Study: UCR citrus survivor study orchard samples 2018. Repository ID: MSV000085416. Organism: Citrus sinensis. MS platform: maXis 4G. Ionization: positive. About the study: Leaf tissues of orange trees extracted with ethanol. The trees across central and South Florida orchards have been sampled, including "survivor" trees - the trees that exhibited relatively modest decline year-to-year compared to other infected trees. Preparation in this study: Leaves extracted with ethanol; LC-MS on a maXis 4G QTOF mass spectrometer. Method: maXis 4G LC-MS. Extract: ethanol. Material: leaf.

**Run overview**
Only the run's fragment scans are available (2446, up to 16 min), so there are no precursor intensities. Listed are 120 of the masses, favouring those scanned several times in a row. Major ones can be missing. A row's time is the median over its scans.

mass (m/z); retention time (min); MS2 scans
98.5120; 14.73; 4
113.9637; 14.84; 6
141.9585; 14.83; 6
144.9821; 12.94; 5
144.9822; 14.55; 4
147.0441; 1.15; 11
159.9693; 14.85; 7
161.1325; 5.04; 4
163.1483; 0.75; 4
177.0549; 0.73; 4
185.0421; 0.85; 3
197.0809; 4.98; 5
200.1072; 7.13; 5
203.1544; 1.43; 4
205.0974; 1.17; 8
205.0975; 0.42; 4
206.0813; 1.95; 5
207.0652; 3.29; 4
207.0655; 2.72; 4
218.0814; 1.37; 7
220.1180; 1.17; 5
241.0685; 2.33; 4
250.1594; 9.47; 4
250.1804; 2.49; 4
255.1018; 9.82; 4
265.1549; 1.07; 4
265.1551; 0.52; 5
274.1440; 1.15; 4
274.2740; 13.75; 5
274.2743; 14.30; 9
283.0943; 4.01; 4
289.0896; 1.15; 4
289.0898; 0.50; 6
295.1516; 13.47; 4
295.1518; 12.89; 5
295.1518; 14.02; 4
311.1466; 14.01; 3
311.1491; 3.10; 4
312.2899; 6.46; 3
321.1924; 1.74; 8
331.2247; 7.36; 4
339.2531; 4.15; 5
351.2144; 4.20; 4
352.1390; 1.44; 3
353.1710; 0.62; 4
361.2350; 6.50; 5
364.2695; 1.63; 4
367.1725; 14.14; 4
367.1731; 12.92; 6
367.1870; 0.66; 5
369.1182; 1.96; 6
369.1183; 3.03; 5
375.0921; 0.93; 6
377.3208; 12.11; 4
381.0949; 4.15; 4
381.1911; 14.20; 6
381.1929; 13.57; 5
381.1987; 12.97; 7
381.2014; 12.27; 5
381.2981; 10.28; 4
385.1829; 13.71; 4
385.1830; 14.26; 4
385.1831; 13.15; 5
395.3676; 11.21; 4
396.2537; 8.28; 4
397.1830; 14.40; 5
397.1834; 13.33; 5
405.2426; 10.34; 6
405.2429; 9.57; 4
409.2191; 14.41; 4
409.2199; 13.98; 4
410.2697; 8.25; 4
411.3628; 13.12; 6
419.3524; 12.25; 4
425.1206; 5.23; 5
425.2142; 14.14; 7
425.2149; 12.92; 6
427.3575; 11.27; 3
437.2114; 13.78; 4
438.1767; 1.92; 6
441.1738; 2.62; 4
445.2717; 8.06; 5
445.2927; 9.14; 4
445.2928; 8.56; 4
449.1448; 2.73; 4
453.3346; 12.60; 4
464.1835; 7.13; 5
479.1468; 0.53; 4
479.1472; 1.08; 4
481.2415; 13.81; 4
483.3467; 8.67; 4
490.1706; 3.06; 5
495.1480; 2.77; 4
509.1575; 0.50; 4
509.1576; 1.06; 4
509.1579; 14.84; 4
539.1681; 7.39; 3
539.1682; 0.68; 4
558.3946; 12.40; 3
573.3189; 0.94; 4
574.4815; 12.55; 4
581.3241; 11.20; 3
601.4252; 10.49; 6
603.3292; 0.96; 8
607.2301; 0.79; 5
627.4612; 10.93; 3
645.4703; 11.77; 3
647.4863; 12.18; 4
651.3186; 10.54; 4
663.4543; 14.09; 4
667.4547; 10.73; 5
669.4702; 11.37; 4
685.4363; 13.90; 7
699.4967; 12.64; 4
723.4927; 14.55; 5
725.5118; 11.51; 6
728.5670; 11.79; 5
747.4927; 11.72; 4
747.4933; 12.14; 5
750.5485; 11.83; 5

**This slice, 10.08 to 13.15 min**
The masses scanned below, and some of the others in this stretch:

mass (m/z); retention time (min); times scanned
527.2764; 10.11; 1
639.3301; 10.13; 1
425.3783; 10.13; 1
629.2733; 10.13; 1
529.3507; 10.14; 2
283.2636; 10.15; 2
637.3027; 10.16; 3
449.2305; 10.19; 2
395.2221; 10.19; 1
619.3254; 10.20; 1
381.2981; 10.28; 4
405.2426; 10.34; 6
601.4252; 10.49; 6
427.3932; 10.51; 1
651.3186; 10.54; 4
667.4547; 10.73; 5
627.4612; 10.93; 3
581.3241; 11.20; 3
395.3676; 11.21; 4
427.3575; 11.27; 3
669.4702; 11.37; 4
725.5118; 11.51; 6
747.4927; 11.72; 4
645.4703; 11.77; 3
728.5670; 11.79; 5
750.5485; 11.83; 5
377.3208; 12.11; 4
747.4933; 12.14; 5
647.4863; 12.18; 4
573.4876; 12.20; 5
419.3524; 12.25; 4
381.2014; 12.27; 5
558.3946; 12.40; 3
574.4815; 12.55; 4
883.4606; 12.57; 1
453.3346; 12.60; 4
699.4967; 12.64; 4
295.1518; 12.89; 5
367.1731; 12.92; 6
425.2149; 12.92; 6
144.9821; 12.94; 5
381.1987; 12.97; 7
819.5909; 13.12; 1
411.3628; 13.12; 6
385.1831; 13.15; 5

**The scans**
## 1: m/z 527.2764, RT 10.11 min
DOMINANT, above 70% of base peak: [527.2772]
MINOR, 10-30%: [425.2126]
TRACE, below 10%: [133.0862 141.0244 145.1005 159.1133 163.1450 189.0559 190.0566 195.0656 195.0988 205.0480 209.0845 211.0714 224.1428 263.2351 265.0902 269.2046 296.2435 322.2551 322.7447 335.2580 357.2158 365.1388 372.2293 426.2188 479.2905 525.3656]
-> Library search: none. Formula: undetermined. Fragments with one fitting formula: 159.1133 C7H15N2O2+, 133.0862 C6H13O3+.

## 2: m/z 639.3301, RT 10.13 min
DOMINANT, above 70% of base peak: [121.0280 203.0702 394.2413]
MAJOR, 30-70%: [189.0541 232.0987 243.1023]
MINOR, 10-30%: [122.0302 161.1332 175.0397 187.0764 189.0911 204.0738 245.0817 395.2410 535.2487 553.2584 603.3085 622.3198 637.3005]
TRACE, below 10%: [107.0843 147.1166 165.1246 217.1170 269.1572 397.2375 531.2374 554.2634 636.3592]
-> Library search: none. Formula: undetermined. Neutral losses: 2 H2O to 603.3085. Fragments with one fitting formula: 147.1166 C11H15+.

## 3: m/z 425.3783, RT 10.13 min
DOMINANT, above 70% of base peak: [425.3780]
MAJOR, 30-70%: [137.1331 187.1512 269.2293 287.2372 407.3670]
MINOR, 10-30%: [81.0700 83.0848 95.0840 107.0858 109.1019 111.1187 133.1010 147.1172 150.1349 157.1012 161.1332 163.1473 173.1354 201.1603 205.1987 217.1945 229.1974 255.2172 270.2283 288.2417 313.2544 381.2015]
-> The ion is C30H49O+.

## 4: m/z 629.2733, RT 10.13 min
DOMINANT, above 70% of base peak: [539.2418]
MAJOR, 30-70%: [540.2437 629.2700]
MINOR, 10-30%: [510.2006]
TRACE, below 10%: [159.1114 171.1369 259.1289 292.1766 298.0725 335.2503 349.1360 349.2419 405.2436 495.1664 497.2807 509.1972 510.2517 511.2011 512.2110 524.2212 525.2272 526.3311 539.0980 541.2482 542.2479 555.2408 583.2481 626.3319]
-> C36H38N4NaO5+; most likely C36H38N4O5 as [M+Na]+. No structure assigned.
Peak assignments: m/z 629.2700 precursor; m/z 539.2418 C33H32N4NaO2+ loss of C3H6O3; m/z 510.2006 C28H29N3NaO5+

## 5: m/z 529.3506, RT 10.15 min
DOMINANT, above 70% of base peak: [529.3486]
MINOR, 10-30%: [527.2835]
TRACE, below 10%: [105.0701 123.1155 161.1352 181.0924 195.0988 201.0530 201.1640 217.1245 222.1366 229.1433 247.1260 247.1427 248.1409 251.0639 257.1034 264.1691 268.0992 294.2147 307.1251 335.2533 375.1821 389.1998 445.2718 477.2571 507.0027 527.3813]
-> Best ion formula, uncertain: C30H50NaO6+.

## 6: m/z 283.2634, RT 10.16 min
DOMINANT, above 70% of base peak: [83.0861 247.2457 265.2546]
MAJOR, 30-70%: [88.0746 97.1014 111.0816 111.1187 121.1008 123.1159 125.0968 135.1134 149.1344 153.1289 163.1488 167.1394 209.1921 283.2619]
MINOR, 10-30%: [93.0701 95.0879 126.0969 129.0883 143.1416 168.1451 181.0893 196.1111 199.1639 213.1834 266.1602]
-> The ion is C18H35O2+.

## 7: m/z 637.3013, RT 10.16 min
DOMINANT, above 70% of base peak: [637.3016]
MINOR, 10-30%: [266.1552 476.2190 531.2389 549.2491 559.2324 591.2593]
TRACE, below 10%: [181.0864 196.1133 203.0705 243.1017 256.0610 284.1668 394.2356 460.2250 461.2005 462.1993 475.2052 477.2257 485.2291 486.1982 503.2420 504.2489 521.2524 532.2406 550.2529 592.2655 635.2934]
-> Best ion formula, uncertain: C37H41N4O6+. Class: Tetrapyrroles and derivatives.
Peak assignments: m/z 637.3016 precursor; m/z 591.2593 C35H35N4O5+ loss of C2H6O; m/z 549.2491 C33H33N4O4+ loss of C4H8O2; m/z 531.2389 C33H31N4O3+; m/z 521.2524 C29H35N3O6+•; m/z 504.2489 C29H34N3O5+; m/z 477.2257 C27H31N3O5+•; m/z 476.2190 C27H30N3O5+; m/z 462.1993 C35H26O+•; m/z 461.2005 C34H25N2+; m/z 256.0610 C14H10NO4+; m/z 243.1017 C15H15O3+; m/z 203.0705 C12H11O3+; m/z 181.0864 C10H13O3+
Structure candidates for C37H40N4O6 [M+H]+, most likely first: C=Cc1c2[nH]c(c1C)C=C1NC(=C3c4[nH]c(c(C)c4C(=O)C3C(=O)OC)C=c3[nH]c(c(C=O)c3CC)=C2)C(CCC(=O)OCC)C1C: 0.20; CCOC(=O)C=Cc1c(C)c2cc3cc(C)c(cc4nc(cc5nc(cc1[nH]2)C(C)=C5CCC(=O)OC)C(CCC(=O)OC)=C4C)[nH]3: 0.04; none of these: 0.76

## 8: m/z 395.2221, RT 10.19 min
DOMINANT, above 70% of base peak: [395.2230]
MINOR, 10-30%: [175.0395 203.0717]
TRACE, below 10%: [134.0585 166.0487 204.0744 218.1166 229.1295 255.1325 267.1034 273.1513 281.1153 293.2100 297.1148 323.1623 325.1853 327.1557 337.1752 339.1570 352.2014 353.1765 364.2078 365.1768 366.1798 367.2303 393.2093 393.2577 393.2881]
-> The ion is C25H31O4+. This scan alone may not settle the call.

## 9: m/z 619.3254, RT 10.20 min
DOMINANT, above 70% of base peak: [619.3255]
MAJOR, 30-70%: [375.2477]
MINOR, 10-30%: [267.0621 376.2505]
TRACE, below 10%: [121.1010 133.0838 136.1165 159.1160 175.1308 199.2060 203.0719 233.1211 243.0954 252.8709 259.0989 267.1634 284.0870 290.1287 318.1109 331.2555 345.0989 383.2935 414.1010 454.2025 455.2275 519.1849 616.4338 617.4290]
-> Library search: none. Formula: undetermined. Fragments with one fitting formula: 121.1010 C9H13+.

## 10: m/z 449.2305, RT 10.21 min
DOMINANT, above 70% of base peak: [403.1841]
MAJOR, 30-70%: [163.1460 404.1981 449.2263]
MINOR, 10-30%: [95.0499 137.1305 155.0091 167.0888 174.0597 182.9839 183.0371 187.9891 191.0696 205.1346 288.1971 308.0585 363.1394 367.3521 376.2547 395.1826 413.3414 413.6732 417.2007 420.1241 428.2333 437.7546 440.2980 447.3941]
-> Best ion formula, uncertain: C26H34NaO5+. This scan alone may not settle the call. Some main peaks are unassigned, so the spectrum may be mixed.

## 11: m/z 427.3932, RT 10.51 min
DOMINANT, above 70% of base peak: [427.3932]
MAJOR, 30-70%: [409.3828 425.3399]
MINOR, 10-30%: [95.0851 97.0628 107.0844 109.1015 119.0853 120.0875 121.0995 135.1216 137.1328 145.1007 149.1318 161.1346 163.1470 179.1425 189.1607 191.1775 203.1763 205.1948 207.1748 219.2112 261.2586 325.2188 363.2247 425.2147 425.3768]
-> The ion is C30H51O+.

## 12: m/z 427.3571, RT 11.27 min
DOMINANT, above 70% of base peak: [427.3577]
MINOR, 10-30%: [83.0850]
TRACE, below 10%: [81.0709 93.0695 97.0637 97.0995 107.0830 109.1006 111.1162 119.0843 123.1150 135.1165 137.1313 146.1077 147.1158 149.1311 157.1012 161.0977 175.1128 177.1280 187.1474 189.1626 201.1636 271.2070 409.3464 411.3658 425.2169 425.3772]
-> The ion is C29H47O2+.
Peak assignments: m/z 427.3577 precursor; m/z 409.3464 C29H45O+ loss of H2O; m/z 201.1636 C15H21+; m/z 187.1474 C14H19+; m/z 177.1280 C12H17O+; m/z 175.1128 C12H15O+; m/z 157.1012 C12H13+; m/z 135.1165 C10H15+; m/z 111.1162 C8H15+; m/z 109.1006 C8H13+; m/z 93.0695 C7H9+; m/z 83.0850 C6H11+; m/z 81.0709 C6H9+
Structure candidates for C29H46O2 [M+H]+, most likely first: C=C(C)C(CC)CCC(C)C1CCC2C3CC(O)C4=CC(=O)CCC4(C)C3CCC12C: 0.20; C=C(CCC(C)C1CCC2C3CC(C)(O)C4=CC(=O)CCC4(C)C3CCC12C)C(C)C: 0.07; CCC(C)=C(C)CCC(C)C1CCC2C3C(=O)C=C4CC(O)CCC4(C)C3CCC12C: 0.06; none of these: 0.67

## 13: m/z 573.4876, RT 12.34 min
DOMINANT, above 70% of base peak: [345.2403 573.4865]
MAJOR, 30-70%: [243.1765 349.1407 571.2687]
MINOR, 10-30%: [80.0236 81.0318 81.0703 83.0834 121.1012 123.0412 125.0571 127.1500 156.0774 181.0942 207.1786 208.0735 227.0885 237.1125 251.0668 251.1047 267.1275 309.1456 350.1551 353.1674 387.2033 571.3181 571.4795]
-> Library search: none. Formula: undetermined. Fragments with one fitting formula: 121.1012 C9H13+, 81.0703 C6H9+.

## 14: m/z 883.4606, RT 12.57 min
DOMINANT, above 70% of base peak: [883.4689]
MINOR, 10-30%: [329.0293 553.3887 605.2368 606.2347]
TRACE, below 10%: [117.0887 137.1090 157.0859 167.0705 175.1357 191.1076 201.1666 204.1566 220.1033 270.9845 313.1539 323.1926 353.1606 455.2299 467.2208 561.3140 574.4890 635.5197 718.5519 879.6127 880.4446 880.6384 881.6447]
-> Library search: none. Formula: undetermined. Fragments with one fitting formula: 167.0705 C9H11O3+, 157.0859 C8H13O3+.

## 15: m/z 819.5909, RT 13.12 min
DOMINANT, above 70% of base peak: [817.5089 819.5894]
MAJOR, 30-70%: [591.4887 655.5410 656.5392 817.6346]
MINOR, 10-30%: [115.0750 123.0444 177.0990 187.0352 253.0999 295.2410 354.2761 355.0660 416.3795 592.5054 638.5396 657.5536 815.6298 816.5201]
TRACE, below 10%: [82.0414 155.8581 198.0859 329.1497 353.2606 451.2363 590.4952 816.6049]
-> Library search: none. Formula: undetermined. Fragments with one fitting formula: 123.0444 C7H7O2+, 115.0750 C6H11O2+.

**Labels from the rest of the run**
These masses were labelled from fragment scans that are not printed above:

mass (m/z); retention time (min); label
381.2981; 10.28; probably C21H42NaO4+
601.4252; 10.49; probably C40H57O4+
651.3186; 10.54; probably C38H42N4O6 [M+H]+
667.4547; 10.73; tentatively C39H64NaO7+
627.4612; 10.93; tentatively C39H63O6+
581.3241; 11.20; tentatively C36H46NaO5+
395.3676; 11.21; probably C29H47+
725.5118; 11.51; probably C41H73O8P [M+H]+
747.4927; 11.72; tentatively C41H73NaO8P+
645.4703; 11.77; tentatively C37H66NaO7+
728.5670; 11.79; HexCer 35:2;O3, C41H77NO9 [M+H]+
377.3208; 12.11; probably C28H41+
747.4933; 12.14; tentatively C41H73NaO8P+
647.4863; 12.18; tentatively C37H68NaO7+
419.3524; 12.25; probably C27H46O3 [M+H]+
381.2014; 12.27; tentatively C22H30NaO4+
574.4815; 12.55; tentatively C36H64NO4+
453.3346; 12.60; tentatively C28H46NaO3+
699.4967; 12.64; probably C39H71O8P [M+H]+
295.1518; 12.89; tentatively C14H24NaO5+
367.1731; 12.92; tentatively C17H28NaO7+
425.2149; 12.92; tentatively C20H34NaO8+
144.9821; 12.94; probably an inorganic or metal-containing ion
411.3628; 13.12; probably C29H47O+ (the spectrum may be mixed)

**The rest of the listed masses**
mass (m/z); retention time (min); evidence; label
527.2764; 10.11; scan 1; no label
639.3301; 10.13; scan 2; no label
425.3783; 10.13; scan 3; probably C30H49O+
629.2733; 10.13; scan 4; probably C36H38N4O5 [M+Na]+
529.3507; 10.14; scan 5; tentatively C30H50NaO6+
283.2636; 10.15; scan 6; probably C18H35O2+
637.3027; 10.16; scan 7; tentatively C37H41N4O6+
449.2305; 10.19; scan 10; tentatively C26H34NaO5+ (the spectrum may be mixed)
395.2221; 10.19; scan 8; probably C25H31O4+
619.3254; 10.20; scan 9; no label
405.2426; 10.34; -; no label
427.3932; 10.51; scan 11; probably C30H51O+
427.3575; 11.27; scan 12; C29H47O2+
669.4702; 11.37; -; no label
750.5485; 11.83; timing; probably [M+Na]+ of the molecule that gives 728.5670 (HexCer 35:2;O3)
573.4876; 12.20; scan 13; no label
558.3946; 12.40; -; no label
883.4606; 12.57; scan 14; no label
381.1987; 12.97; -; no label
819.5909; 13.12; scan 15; no label
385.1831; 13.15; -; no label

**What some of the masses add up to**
- At 11.79 min, 2 masses probably come from one molecule, HexCer 35:2;O3 (C41H77NO9): 728.5670 [M+H]+ and 750.5485 [M+Na]+.